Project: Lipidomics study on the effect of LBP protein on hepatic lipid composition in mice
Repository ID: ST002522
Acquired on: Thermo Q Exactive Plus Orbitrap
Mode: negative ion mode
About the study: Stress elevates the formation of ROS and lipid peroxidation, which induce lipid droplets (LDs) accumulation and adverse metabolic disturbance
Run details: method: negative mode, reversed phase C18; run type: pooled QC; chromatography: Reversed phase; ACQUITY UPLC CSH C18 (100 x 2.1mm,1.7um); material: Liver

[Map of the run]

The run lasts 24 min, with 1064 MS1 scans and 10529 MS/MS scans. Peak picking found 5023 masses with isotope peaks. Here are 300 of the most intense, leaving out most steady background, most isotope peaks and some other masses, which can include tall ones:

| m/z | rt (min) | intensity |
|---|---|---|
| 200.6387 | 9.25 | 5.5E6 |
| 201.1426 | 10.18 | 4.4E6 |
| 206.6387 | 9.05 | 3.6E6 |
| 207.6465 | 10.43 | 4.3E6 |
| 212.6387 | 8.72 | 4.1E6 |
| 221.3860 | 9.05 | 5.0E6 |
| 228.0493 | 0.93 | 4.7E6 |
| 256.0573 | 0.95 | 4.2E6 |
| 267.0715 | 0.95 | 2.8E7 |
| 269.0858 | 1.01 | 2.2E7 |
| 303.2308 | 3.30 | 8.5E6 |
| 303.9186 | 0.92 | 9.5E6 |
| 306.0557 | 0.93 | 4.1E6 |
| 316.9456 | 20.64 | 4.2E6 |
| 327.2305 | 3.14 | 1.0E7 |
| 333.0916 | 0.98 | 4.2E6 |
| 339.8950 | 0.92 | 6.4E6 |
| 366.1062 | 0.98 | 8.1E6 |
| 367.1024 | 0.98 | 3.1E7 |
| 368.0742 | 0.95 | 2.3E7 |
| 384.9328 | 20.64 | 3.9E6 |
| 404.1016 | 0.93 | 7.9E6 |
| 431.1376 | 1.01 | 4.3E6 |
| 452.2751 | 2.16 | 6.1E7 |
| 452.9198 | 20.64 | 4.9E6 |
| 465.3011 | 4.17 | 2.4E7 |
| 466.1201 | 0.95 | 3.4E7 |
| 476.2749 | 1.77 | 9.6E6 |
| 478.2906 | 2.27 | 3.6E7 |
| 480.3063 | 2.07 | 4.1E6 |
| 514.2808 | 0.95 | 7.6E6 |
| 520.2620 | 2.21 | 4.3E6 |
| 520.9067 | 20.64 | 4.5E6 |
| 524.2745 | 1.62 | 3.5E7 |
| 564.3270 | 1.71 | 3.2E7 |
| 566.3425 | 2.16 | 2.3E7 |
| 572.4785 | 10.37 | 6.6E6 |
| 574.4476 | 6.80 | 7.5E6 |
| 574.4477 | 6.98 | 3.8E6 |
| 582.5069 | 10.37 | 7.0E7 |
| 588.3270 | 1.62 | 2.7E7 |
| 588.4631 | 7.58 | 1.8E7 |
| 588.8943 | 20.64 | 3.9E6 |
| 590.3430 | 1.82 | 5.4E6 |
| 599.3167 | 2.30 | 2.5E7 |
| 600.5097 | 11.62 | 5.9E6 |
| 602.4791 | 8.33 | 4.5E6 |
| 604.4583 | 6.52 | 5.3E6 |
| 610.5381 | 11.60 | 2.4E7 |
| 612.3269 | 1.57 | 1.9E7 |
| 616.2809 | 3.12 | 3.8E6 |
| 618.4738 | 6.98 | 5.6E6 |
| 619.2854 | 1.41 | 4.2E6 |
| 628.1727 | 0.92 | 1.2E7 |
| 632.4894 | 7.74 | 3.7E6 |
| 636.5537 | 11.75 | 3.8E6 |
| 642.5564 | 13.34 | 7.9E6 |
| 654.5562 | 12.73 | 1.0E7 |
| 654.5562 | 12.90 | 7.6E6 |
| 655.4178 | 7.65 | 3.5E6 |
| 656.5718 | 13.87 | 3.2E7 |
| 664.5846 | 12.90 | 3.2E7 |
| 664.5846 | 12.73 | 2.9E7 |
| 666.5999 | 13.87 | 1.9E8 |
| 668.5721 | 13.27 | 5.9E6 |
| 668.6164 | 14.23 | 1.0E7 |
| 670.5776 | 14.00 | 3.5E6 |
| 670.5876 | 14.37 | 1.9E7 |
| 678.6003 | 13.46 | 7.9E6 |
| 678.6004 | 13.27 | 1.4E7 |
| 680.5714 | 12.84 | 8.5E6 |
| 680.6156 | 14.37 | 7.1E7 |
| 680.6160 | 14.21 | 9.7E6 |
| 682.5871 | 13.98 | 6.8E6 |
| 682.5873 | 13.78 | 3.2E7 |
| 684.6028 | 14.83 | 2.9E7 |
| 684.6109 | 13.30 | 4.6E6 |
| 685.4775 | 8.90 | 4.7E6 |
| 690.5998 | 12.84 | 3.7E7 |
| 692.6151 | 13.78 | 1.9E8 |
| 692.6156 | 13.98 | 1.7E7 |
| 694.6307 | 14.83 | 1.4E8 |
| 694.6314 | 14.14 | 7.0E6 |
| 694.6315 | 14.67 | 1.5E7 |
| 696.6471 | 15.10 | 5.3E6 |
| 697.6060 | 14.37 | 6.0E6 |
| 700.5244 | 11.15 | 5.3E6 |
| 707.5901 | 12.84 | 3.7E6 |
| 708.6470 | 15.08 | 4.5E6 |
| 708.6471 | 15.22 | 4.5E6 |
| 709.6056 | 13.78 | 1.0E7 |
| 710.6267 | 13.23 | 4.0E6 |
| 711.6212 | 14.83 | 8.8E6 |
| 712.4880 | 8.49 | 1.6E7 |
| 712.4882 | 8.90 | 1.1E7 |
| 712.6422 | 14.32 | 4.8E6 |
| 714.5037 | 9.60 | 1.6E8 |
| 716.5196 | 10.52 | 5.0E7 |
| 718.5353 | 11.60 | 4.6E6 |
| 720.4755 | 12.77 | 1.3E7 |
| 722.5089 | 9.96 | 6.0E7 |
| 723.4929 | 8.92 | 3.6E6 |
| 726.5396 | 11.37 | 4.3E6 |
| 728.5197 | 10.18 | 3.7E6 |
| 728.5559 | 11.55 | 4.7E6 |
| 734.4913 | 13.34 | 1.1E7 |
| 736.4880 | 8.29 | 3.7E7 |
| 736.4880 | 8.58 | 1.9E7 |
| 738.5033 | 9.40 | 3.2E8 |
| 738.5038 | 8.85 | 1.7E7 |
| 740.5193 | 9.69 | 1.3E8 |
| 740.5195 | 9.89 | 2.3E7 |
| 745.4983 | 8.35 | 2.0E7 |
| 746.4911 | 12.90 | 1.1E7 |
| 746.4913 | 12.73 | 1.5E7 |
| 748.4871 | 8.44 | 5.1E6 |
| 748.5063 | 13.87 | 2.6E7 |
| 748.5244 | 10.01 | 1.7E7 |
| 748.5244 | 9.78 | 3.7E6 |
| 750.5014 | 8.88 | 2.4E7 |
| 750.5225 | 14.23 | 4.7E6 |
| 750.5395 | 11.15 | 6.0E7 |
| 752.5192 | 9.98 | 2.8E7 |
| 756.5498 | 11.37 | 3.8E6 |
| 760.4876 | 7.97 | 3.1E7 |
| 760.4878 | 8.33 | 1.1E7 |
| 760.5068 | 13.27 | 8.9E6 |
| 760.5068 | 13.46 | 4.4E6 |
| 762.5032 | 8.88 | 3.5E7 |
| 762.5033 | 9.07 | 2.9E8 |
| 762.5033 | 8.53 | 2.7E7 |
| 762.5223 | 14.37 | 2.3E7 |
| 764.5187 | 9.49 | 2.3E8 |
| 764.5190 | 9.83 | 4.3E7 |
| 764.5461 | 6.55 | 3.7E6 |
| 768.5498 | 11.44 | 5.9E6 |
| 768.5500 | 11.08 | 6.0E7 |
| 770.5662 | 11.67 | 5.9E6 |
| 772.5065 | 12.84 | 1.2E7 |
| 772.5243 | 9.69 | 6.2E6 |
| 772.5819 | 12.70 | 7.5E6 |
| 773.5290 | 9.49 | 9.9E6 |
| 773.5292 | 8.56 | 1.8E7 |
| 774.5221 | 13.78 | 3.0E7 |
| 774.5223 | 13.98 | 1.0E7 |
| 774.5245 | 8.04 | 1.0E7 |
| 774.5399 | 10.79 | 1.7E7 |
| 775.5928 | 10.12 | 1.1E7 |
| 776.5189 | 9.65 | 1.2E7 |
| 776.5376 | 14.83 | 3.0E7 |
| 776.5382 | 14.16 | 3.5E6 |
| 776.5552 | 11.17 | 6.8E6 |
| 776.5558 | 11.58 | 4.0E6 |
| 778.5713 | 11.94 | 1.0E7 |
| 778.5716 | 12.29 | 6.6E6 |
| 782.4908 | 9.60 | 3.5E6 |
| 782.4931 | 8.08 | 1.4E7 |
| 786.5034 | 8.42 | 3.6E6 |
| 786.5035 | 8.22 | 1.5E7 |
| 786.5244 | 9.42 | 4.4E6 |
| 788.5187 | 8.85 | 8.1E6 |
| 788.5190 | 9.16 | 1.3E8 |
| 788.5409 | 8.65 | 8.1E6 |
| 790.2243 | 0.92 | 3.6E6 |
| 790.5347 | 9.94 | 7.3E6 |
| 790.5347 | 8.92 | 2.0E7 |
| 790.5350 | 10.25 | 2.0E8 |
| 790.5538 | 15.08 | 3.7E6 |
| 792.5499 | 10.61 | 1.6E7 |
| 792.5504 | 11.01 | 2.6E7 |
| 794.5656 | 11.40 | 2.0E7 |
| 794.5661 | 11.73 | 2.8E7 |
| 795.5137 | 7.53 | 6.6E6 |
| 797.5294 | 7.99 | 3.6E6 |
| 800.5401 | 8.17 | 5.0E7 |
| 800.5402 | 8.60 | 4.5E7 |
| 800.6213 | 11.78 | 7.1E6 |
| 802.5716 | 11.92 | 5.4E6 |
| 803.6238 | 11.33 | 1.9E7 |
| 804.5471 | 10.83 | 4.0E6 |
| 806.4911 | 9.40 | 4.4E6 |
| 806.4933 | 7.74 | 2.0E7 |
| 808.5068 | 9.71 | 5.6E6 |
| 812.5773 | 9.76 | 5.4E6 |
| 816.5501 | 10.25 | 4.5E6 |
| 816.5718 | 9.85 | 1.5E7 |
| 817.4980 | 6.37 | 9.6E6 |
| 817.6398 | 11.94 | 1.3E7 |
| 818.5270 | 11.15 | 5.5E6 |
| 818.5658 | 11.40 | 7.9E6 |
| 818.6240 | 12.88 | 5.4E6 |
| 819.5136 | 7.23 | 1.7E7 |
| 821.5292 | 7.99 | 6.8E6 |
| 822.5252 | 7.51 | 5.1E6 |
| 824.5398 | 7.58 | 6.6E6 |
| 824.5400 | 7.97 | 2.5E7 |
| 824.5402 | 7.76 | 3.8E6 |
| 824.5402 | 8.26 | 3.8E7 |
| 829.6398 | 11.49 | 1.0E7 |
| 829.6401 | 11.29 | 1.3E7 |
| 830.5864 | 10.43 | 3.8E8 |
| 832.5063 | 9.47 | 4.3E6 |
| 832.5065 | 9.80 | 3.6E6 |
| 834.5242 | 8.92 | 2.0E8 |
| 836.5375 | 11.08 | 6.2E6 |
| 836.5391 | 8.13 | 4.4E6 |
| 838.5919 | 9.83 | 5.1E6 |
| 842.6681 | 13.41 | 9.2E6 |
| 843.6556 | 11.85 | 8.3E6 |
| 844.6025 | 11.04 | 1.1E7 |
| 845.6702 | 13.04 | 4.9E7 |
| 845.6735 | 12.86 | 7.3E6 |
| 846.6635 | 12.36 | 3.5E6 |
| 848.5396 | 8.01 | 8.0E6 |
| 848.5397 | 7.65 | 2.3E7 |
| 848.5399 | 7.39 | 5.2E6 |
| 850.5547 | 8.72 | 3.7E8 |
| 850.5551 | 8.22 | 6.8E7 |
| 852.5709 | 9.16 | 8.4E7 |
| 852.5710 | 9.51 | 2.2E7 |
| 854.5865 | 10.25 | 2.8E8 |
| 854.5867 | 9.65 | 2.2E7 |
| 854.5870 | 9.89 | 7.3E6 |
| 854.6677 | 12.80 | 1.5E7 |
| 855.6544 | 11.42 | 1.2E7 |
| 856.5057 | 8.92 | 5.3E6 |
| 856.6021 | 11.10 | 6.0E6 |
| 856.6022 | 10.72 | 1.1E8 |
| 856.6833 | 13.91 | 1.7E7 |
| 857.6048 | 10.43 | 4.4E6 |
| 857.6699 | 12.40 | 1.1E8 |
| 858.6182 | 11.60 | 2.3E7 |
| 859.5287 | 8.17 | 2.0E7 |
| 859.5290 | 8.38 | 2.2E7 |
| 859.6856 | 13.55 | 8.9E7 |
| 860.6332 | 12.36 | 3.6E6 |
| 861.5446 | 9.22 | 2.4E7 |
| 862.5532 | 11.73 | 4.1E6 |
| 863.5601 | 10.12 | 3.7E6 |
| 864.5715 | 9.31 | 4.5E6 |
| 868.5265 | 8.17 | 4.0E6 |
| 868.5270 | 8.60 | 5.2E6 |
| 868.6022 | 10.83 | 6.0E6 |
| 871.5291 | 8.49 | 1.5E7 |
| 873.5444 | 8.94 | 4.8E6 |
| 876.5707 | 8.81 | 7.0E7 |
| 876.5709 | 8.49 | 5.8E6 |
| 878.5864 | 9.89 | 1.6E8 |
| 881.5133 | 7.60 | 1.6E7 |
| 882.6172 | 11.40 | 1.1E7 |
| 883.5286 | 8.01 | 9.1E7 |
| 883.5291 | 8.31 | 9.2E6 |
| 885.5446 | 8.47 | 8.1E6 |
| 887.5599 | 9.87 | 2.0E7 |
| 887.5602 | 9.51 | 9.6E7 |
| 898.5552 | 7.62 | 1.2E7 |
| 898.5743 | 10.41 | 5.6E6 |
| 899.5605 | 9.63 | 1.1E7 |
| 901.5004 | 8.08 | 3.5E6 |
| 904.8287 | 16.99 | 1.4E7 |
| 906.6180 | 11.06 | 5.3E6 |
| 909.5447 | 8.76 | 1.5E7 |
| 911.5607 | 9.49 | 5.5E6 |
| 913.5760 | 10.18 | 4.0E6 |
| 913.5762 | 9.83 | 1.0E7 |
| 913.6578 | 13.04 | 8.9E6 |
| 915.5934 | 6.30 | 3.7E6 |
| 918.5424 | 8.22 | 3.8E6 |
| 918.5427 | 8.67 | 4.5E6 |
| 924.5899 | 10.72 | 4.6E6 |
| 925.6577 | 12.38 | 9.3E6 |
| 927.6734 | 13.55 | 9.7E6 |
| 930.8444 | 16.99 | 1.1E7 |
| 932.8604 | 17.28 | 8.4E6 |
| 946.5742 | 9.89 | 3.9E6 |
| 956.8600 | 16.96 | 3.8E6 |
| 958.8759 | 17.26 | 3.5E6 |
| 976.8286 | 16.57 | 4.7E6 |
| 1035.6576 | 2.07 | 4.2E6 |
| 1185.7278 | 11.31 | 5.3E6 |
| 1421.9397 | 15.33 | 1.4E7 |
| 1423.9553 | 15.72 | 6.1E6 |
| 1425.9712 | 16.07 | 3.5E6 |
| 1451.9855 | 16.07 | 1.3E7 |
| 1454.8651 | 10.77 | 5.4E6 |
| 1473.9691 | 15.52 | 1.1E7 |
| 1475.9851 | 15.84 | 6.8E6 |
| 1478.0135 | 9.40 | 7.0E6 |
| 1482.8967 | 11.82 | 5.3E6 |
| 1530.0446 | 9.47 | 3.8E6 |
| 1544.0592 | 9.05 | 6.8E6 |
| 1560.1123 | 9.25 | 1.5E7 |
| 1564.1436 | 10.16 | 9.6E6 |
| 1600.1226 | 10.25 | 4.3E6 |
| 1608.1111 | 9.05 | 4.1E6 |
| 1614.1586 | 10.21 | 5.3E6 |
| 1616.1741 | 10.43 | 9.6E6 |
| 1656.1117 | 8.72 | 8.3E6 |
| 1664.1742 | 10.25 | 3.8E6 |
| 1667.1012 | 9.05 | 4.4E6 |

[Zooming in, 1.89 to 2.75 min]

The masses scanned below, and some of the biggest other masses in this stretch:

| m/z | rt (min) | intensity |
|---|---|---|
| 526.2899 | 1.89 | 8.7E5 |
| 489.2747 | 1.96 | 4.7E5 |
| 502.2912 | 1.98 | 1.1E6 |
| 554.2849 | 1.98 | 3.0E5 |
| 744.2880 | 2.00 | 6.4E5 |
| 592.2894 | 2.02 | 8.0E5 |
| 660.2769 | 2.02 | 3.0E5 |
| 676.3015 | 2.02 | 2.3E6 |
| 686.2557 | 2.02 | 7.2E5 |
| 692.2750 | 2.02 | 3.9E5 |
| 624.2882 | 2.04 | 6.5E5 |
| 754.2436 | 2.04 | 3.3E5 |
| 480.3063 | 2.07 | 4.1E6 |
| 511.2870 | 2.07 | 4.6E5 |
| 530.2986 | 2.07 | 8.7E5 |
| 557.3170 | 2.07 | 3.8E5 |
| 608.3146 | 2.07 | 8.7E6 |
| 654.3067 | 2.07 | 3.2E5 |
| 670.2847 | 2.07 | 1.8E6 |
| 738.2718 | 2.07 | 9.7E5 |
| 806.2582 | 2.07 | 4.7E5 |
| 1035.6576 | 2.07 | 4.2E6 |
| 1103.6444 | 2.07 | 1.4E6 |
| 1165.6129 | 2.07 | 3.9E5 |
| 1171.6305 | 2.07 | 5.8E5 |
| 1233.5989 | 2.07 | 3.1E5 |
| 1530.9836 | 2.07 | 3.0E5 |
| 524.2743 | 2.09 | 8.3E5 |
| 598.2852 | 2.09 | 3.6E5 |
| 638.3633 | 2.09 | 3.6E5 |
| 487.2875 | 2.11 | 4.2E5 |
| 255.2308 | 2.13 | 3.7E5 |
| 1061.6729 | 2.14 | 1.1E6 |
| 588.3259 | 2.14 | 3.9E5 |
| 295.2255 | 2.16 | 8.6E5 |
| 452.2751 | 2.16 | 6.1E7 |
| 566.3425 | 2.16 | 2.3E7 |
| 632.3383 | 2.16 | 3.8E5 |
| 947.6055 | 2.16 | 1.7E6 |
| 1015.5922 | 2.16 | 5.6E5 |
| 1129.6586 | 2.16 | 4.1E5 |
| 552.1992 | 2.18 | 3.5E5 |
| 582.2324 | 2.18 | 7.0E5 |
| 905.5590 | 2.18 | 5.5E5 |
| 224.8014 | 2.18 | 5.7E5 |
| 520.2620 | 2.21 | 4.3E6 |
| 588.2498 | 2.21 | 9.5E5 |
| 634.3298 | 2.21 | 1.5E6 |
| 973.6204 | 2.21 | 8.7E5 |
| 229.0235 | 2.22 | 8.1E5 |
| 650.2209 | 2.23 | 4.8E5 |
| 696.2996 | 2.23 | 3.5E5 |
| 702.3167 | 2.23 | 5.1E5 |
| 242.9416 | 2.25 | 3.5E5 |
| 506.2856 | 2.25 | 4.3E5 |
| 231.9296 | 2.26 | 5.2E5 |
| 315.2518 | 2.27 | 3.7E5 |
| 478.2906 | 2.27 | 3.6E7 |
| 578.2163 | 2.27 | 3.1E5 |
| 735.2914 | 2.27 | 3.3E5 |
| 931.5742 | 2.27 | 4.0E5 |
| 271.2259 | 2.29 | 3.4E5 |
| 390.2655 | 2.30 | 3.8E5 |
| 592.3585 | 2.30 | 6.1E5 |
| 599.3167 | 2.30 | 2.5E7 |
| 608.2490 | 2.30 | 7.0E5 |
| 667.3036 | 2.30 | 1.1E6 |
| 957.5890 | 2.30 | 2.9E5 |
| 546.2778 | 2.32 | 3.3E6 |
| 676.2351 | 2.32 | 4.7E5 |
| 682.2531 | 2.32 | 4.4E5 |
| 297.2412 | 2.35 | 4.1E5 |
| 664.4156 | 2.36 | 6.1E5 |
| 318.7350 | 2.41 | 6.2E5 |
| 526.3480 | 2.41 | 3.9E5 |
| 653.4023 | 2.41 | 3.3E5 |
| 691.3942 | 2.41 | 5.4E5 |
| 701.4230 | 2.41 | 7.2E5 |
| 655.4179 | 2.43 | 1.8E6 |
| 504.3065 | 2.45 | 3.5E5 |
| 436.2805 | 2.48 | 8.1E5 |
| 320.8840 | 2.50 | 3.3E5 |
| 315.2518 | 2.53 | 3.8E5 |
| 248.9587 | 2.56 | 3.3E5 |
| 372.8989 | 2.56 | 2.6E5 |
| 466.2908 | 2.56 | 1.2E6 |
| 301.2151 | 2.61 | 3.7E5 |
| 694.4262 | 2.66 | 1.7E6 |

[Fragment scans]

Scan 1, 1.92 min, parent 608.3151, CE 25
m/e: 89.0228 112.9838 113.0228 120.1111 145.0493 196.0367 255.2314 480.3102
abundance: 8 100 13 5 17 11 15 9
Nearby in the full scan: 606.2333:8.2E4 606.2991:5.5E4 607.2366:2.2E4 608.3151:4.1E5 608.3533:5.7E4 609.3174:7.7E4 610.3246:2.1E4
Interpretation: Composition C26H52NNaO11P-; not identified further. This ion alone may not settle the call. Estimated probability 0.98.
Peak assignments: 255.2314 C16H31O2-; 145.0493 C6H9O4-; 113.0228 C5H5O3-; 112.9838 C2H2NaO4-; 89.0228 C3H5O3-

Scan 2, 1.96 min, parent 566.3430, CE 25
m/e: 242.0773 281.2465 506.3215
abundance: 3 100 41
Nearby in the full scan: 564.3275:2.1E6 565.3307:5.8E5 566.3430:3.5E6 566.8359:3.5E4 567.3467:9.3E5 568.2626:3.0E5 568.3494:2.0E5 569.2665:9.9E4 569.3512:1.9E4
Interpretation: Level 3: LPC 18:1 | C26H52NO7P | [M+HCOO]-. Double-bond position and branching are not determined.
Peak assignments: 506.3215 C25H49NO7P-; 281.2465 C18H33O2-

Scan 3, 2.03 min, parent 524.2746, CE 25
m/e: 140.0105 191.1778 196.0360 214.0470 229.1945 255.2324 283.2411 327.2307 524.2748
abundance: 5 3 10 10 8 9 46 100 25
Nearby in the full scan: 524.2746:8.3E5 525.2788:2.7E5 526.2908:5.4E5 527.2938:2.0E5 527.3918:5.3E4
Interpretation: lysophosphatidylethanolamine; LPE 22:6; C27H44NO7P; [M-H]-.
Peak assignments: 524.2748 precursor; 327.2307 C22H31O2-; 283.2411 C21H31-; 229.1945 C17H25-; 214.0470 C5H13NO6P-; 196.0360 C5H11NO5P-; 140.0105 C2H7NO4P-

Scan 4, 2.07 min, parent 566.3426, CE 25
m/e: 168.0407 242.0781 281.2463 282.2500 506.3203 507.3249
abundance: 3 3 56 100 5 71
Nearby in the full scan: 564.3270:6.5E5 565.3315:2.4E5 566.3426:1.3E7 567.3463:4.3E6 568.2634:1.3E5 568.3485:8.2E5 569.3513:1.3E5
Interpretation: Lipid: LPC 18:1 (C26H52NO7P, [M+HCOO]-).
Peak assignments: 506.3203 C25H49NO7P-; 281.2463 C18H33O2-

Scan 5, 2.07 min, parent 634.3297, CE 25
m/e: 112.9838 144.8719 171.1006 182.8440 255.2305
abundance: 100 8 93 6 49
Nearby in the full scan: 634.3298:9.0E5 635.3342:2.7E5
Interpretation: Elutes with scan 2, and together they fit one molecule, C26H52NO7P, as [M+HCOO]- there and [M+HCOO+HCOONa]- here. The ion is then C28H54NNaO11P-.
Peak assignments: 255.2305 C16H31O2-; 171.1006 C9H15O3-; 112.9838 C2H2NaO4-

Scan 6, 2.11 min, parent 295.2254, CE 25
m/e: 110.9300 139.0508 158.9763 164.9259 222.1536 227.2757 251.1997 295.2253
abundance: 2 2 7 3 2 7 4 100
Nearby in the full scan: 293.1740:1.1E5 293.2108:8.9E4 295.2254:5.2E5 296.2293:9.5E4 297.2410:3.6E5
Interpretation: Composition C18H31O3-; not identified further. This scan alone may not settle the call.

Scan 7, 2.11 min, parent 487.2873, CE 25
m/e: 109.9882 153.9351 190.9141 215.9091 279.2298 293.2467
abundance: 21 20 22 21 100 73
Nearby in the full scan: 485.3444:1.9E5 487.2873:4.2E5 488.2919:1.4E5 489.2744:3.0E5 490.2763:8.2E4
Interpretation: Composition C25H43O9-; not identified further. This scan alone may not settle the call. Much of the strong signal is not assigned to this ion.

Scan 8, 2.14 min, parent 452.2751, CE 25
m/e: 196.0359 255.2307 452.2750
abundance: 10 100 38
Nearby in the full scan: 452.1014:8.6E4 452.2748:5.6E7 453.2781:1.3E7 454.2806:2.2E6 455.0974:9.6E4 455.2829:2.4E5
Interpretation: Probably LPE 16:0, C21H44NO7P, as [M-H]-. Estimated probability 0.78.
Peak assignments: 452.2750 precursor; 255.2307 C16H31O2-; 196.0359 C5H11NO5P-

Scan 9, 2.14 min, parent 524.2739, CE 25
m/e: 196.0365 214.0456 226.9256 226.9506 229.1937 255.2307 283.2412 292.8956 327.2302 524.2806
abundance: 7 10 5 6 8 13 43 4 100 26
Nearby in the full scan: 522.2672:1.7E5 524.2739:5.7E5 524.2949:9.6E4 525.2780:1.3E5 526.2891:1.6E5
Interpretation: lysophosphatidylethanolamine; LPE 22:6; C27H44NO7P; [M-H]-. The chain is known only by its carbons and double bonds.
Peak assignments: 327.2302 C22H31O2-; 283.2412 C21H31-; 255.2307 C16H31O2-; 229.1937 C17H25-; 196.0365 C5H11NO5P-

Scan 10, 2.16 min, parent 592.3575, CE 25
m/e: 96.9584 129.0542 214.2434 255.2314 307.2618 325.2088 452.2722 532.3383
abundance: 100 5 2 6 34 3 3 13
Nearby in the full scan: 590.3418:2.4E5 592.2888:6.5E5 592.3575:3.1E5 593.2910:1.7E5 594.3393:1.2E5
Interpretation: Composition C29H55NO9P-; not identified further. Much of the strong signal is not assigned to this ion. The spectrum may be mixed.

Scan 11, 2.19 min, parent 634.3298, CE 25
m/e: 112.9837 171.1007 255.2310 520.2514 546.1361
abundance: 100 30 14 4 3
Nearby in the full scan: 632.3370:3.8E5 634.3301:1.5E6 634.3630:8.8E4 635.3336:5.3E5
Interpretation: This mass peaks at the same time as that of scan 2, and the two masses fit one molecule, C26H52NO7P, as [M+HCOO]- there and [M+HCOO+HCOONa]- here. That would make the ion C28H54NNaO11P-.

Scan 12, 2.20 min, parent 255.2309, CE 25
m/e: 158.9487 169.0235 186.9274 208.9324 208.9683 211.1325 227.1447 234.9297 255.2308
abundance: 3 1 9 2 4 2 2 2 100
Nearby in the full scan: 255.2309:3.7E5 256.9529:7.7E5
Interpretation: Best ion formula, uncertain: C16H31O2-. Possibly formed in the source.

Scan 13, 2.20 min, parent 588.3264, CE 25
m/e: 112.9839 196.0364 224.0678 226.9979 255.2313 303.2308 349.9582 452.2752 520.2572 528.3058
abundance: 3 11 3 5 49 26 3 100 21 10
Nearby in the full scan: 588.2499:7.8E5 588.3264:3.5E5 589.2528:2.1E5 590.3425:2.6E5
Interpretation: A weak lead: LPC 20:4, C28H50NO7P, [M+HCOO]-. Estimated probability 0.58. The spectrum may be mixed.
Peak assignments: 528.3058 C27H47NO7P-; 452.2752 C21H43NO7P-; 303.2308 C20H31O2-; 255.2313 C16H31O2-; 196.0364 C5H11NO5P-

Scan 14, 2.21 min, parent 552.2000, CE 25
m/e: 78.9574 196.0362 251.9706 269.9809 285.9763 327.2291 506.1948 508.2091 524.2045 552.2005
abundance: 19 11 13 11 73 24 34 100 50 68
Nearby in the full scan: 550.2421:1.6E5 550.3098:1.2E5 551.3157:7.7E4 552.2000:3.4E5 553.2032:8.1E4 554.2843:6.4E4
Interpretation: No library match. Formula: undetermined. Precursor loses CO to 524.2045, CO2 to 508.2091, CH2O2 to 506.1948.

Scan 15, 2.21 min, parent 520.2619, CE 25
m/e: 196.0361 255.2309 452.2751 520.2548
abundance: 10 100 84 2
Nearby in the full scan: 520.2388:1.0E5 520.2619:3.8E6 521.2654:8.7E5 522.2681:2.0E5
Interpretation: Appears at about the same time as scan 8, and the two masses fit one molecule, C21H44NO7P, as [M-H]- there and [M-H+HCOONa]- here. A weak lead: LPE 16:0, C21H44NO7P, [M-H+HCOONa]-. This ion alone may not settle the call. Estimated probability 0.53.
Peak assignments: 452.2751 C21H43NO7P-; 255.2309 C16H31O2-

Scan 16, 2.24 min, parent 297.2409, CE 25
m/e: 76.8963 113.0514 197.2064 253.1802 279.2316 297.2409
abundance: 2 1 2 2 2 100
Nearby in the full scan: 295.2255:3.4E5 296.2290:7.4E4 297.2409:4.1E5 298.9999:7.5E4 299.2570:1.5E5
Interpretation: Best ion formula, uncertain: C18H33O3-. This scan alone may not settle the call.

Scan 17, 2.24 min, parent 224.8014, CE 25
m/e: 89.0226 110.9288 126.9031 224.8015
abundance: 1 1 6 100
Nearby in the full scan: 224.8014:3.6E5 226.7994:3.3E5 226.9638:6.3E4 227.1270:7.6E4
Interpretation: Likely inorganic or metal-containing ion. This scan alone may not settle the call. Estimated probability 0.78.

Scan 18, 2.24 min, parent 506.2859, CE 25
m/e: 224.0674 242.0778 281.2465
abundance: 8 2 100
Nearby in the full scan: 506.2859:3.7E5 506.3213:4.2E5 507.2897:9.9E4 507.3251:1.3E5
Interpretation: Best ion formula, uncertain: C24H45NO8P-. Estimated probability 0.74. The spectrum may be mixed.
Peak assignments: 281.2465 C18H33O2-; 224.0674 C7H15NO5P-

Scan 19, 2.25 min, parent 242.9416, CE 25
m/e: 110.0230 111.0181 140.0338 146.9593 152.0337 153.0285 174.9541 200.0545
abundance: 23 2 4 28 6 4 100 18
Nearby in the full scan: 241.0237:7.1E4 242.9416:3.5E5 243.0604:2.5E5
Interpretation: Likely inorganic or metal-containing ion. Estimated probability 0.80.

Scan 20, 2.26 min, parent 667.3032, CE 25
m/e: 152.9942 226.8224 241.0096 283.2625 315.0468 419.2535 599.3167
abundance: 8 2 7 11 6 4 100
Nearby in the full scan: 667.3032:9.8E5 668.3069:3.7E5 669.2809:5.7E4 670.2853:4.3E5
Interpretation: Probably LPI 18:0, C27H53O12P, as [M-H+HCOONa]-. This ion alone may not settle the call. Estimated probability 0.79.
Peak assignments: 599.3167 C27H52O12P-; 283.2625 C18H35O2-

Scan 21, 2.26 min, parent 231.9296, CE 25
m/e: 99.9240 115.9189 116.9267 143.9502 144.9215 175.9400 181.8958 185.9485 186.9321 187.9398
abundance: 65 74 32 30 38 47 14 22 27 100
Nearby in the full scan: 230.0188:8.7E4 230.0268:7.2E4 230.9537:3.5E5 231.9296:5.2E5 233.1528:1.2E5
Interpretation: Likely inorganic or metal-containing ion. Estimated probability 0.80.

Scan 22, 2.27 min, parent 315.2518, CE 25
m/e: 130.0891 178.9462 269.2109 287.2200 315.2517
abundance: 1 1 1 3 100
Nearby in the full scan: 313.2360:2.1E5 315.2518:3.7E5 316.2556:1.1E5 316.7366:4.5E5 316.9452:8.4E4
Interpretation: Best ion formula, uncertain: C18H35O4-. Estimated probability 0.90.
Peak assignments: 315.2517 precursor; 287.2200 C16H31O4-; 269.2109 C16H29O3-

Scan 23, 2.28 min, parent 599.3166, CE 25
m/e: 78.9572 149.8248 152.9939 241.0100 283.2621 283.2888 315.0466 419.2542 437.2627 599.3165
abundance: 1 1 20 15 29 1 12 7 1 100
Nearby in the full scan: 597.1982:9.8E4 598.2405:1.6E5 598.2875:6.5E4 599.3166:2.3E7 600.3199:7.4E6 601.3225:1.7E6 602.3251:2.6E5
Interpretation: Appears at about the same time as scan 20, and the two masses fit one molecule, C27H53O12P, as [M-H+HCOONa]- there and [M-H]- here. lysophosphatidylinositol; LPI 18:0; C27H53O12P; [M-H]-. The spectrum gives chain length, not branching or attachment site.
Peak assignments: 599.3165 precursor; 419.2542 C21H40O6P-; 315.0466 C9H16O10P-; 283.2621 C18H35O2-; 241.0100 C6H10O8P-; 152.9939 C3H6O5P-

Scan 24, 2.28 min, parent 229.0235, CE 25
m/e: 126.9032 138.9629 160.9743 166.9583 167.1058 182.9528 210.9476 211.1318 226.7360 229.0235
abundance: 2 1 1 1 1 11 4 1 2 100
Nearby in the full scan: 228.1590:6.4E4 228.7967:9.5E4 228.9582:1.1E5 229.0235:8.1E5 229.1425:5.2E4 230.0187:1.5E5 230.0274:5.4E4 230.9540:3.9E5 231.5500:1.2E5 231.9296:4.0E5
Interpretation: Likely inorganic or metal-containing ion. Estimated probability 0.80.

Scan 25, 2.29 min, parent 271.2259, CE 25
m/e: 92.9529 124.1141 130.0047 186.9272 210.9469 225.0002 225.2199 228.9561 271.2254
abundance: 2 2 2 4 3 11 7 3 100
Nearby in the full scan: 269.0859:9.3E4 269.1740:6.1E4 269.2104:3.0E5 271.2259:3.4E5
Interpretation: Composition C16H31O3-; not identified further. This scan alone may not settle the call.

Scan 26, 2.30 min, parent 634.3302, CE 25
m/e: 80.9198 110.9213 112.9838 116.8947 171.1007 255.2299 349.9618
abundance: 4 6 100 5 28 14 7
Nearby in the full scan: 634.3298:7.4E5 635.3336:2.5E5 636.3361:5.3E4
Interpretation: This mass peaks at the same time as that of scan 2, and together they fit one molecule, C26H52NO7P, as [M+HCOO]- there and [M+HCOO+HCOONa]- here. From this scan alone: Best ion formula, uncertain: C30H53NO11P-. This ion alone may not settle the call. Much of the strong signal is not assigned to this ion.

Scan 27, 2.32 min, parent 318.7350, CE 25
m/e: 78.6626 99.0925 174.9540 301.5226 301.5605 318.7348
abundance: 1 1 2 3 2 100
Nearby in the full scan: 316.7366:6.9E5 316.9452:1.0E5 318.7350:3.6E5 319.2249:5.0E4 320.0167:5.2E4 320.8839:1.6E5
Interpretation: Likely inorganic or metal-containing ion. This scan alone may not settle the call. Estimated probability 0.78.

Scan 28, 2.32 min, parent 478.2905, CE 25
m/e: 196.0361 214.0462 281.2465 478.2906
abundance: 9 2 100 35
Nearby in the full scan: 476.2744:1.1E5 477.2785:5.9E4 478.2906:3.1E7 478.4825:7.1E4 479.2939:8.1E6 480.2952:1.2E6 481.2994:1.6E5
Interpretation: A weak lead: LPE 18:1, C23H46NO7P, [M-H]-. Estimated probability 0.56.
Peak assignments: 478.2906 precursor; 281.2465 C18H33O2-; 196.0361 C5H11NO5P-

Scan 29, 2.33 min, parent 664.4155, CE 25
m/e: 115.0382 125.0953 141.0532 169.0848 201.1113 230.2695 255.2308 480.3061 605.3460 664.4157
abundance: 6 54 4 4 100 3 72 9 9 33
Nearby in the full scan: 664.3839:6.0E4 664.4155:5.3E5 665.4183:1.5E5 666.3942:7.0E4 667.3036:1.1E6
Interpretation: C33H63NO10P-; most likely C33H64NO10P as [M-H]-. No structure assigned. Estimated probability 0.98. Class: Glycerophospholipids.
Peak assignments: 664.4157 precursor; 480.3061 C23H47NO7P-; 255.2308 C16H31O2-; 201.1113 C10H17O4-; 169.0848 C9H13O3-; 125.0953 C8H13O-; 115.0382 C5H7O3-

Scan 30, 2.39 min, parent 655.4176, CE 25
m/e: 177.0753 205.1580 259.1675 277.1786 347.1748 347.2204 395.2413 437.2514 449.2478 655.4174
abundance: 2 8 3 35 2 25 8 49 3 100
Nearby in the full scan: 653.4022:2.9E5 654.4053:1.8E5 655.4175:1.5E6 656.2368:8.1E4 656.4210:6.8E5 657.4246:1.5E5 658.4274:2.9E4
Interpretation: Tentatively CC(C)(C)c1cc(CCC(=O)OCC(CO)(CO)COC(=O)CCc2cc(C(C)(C)C)c(O)c(C(C)(C)C)c2)cc(C(C)(C)C)c1O or a related isomer (C39H60O8, [M-H]-). Estimated probability 0.53. Class: Benzene and substituted derivatives.
Peak assignments: 655.4174 precursor; 437.2514 C24H37O7-; 395.2413 C22H35O6-; 347.2204 C21H31O4-; 277.1786 C17H25O3-; 259.1675 C17H23O2-; 205.1580 C14H21O-
Possible structures for C39H60O8 [M-H]- (probability): 0.38 CC(C)(C)c1cc(CCC(=O)OCC(CO)(CO)COC(=O)CCc2cc(C(C)(C)C)c(O)c(C(C)(C)C)c2)cc(C(C)(C)C)c1O; 0.62 not listed

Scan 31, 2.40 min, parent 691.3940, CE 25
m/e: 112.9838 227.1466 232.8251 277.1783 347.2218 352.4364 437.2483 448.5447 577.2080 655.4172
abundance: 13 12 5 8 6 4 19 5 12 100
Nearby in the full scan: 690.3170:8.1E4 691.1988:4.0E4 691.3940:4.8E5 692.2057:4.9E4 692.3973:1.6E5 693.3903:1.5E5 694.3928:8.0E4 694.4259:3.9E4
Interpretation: Elutes with scan 30, and the two masses fit one molecule, C39H60O8, as [M-H]- there and [M+Cl]- here. Tentatively CC(C)(C)c1cc(CCC(=O)OCC(CO)(CO)COC(=O)CCc2cc(C(C)(C)C)c(O)c(C(C)(C)C)c2)cc(C(C)(C)C)c1O (C39H60O8, [M+Cl]-). Estimated probability 0.59. Class: Benzene and substituted derivatives. This ion alone may not settle the call.
Peak assignments: 655.4172 C39H59O8-; 277.1783 C17H25O3-

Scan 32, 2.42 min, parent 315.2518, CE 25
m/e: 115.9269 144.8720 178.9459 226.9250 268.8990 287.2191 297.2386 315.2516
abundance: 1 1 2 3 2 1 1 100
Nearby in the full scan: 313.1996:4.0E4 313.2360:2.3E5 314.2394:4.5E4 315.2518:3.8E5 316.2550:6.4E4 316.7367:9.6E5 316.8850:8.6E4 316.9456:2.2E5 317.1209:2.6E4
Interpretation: Composition C18H35O4-; not identified further. This scan alone may not settle the call.

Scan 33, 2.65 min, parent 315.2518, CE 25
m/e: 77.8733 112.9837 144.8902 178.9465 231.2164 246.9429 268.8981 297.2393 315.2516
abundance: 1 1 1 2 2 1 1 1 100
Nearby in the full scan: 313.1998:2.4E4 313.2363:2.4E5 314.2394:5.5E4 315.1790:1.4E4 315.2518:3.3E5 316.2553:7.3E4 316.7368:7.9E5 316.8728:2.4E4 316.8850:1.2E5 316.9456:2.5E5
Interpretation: Best ion formula, uncertain: C18H35O4-. This scan alone may not settle the call.

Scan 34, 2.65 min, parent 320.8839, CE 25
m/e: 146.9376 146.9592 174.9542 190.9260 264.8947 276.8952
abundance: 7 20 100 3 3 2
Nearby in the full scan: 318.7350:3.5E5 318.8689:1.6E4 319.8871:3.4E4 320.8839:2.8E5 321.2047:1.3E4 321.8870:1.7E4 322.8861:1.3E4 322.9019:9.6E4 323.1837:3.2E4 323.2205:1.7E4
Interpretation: Likely inorganic or metal-containing ion. Estimated probability 0.80.

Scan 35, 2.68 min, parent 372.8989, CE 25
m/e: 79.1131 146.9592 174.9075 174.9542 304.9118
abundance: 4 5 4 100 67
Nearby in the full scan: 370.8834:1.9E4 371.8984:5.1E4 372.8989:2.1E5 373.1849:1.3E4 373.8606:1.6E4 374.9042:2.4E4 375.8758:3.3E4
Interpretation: Likely inorganic or metal-containing ion. This scan alone may not settle the call. Estimated probability 0.78.

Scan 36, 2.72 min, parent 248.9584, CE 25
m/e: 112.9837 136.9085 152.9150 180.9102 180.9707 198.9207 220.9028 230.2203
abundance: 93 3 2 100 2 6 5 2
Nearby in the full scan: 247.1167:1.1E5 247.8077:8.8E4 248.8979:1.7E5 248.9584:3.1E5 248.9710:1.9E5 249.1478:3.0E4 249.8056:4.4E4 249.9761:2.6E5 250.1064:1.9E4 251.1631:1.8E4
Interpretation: Likely inorganic or metal-containing ion. Estimated probability 0.80. The spectrum may be mixed.

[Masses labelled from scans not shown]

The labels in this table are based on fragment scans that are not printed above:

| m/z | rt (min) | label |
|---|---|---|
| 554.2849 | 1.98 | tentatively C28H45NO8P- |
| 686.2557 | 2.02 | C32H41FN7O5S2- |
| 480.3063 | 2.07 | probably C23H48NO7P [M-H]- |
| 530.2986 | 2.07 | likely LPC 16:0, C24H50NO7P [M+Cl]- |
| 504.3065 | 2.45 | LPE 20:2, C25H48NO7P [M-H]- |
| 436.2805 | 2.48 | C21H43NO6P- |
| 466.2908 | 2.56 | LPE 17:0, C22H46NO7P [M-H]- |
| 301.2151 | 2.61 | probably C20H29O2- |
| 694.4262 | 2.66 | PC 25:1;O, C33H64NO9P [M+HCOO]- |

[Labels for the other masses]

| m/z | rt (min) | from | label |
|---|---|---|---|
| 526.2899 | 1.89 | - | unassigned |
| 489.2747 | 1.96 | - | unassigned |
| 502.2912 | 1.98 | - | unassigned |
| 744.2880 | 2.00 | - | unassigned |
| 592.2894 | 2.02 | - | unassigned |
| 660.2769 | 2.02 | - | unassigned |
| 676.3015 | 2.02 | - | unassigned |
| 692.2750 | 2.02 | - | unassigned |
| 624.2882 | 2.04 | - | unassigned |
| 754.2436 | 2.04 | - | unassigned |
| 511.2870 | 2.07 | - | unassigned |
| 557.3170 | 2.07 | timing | probably [M+NO3]- of the molecule that gives 530.2986 (likely LPC 16:0) |
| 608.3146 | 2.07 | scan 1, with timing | probably C26H52NNaO11P-, though it may just be [M+CF3COO]- of the molecule that gives 530.2986 (likely LPC 16:0) |
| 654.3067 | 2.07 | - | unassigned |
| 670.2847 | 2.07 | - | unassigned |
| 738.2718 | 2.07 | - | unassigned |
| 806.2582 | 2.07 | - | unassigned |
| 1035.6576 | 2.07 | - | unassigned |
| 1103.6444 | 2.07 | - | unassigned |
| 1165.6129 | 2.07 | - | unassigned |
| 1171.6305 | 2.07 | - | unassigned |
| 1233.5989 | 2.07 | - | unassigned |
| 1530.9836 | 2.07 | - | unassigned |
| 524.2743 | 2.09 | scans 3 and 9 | LPE 22:6, C27H44NO7P [M-H]- |
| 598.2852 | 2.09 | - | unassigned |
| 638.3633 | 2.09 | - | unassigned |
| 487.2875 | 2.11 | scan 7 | probably C25H43O9- (the spectrum may be mixed) |
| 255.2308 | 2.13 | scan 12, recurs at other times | tentatively C16H31O2- (perhaps background, or a peak's tail) |
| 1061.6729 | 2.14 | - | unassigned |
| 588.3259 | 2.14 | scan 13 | tentatively LPC 20:4, C28H50NO7P [M+HCOO]- (the spectrum may be mixed) |
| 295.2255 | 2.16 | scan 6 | probably C18H31O3- |
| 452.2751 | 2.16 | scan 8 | likely LPE 16:0, C21H44NO7P [M-H]- |
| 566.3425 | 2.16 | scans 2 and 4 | LPC 18:1, C26H52NO7P [M+HCOO]- |
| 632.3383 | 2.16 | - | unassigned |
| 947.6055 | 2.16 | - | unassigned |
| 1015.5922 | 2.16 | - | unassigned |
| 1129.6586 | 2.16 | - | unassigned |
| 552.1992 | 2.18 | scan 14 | unassigned |
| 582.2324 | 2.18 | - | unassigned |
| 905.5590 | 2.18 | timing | probably [2M-H]- of the molecule that gives 452.2751 (likely LPE 16:0) |
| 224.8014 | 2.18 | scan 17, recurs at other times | probably an inorganic or metal-containing ion (perhaps background, or a peak's tail) |
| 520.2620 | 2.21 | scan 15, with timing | probably [M-H+HCOONa]- of the molecule that gives 452.2751 (likely LPE 16:0) |
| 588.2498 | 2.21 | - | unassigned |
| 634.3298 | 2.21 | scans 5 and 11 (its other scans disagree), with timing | probably [M+HCOO+HCOONa]- of the molecule that gives 566.3425 (LPC 18:1) |
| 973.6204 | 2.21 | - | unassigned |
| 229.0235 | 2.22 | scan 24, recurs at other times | probably an inorganic or metal-containing ion (perhaps background, or a peak's tail) |
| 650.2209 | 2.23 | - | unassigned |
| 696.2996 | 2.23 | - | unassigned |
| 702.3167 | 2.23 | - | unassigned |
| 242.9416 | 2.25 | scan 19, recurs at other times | probably an inorganic or metal-containing ion (perhaps background, or a peak's tail) |
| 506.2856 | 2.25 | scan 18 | tentatively C24H45NO8P- (the spectrum may be mixed) |
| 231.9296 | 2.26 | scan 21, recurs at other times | probably an inorganic or metal-containing ion (perhaps background, or a peak's tail) |
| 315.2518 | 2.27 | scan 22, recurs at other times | tentatively C18H35O4- (perhaps background, or a peak's tail) |
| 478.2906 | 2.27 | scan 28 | tentatively LPE 18:1, C23H46NO7P [M-H]- |
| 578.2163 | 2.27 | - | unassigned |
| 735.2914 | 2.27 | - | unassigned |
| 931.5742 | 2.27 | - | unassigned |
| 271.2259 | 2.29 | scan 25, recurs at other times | probably C16H31O3- (perhaps background, or a peak's tail) |
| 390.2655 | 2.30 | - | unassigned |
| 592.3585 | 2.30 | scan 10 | probably C29H55NO9P- (the spectrum may be mixed) |
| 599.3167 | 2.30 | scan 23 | LPI 18:0, C27H53O12P [M-H]- |
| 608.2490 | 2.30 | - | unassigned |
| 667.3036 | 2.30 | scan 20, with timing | probably [M-H+HCOONa]- of the molecule that gives 599.3167 (LPI 18:0) |
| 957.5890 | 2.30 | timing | probably [2M-H]- of the molecule that gives 478.2906 (tentatively LPE 18:1) |
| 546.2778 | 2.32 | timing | probably [M-H+HCOONa]- of the molecule that gives 478.2906 (tentatively LPE 18:1) |
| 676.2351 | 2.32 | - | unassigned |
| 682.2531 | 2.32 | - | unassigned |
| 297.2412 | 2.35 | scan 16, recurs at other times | tentatively C18H33O3- (perhaps background, or a peak's tail) |
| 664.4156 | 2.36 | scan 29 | probably C33H64NO10P [M-H]- |
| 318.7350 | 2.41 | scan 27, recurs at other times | probably an inorganic or metal-containing ion (perhaps background, or a peak's tail) |
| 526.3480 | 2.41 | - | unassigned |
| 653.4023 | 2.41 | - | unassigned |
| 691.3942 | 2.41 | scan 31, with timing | probably [M+Cl]- of the molecule that gives 655.4179 (C39H60O8), usually a lab contaminant |
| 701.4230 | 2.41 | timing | probably [M+HCOO]- of the molecule that gives 655.4179 (C39H60O8), usually a lab contaminant |
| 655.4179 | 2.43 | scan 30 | tentatively CC(C)(C)c1cc(CCC(=O)OCC(CO)(CO)COC(=O)CCc2cc(C(C)(C)C)c(O)c(C(C)(C)C)c2)cc(C(C)(C)C)c1O or an isomer, C39H60O8 [M-H]-, usually a lab contaminant |
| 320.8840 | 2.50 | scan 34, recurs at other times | probably an inorganic or metal-containing ion (perhaps background, or a peak's tail) |
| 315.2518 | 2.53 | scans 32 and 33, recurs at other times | probably C18H35O4- (perhaps background, or a peak's tail) |
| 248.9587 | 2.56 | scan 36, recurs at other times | probably an inorganic or metal-containing ion (perhaps background, or a peak's tail) |
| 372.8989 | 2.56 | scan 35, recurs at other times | probably an inorganic or metal-containing ion (perhaps background, or a peak's tail) |

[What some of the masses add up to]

- At 2.07 min, 2 masses probably come from one molecule, likely LPC 16:0 (C24H50NO7P): 530.2986 [M+Cl]- and 557.3170 [M+NO3]-.
- At 2.16 min, 3 masses probably come from one molecule, likely LPE 16:0 (C21H44NO7P): 452.2751 [M-H]-, 520.2620 [M-H+HCOONa]- and 905.5590 [2M-H]-.
- At 2.16 min, 2 masses probably come from one molecule, LPC 18:1 (C26H52NO7P): 566.3425 [M+HCOO]- and 634.3298 [M+HCOO+HCOONa]-.
- At 2.27 min, 3 masses probably come from one molecule, tentatively LPE 18:1 (C23H46NO7P): 478.2906 [M-H]-, 546.2778 [M-H+HCOONa]- and 957.5890 [2M-H]-.
- At 2.30 min, 2 masses probably come from one molecule, LPI 18:0 (C27H53O12P): 599.3167 [M-H]- and 667.3036 [M-H+HCOONa]-.
- At 2.43 min, 3 masses probably come from one molecule, tentatively CC(C)(C)c1cc(CCC(=O)OCC(CO)(CO)COC(=O)CCc2cc(C(C)(C)C)c(O)c(C(C)(C)C)c2)cc(C(C)(C)C)c1O or an isomer (C39H60O8), usually a lab contaminant: 655.4179 [M-H]-, 701.4230 [M+HCOO]- and 691.3942 [M+Cl]-.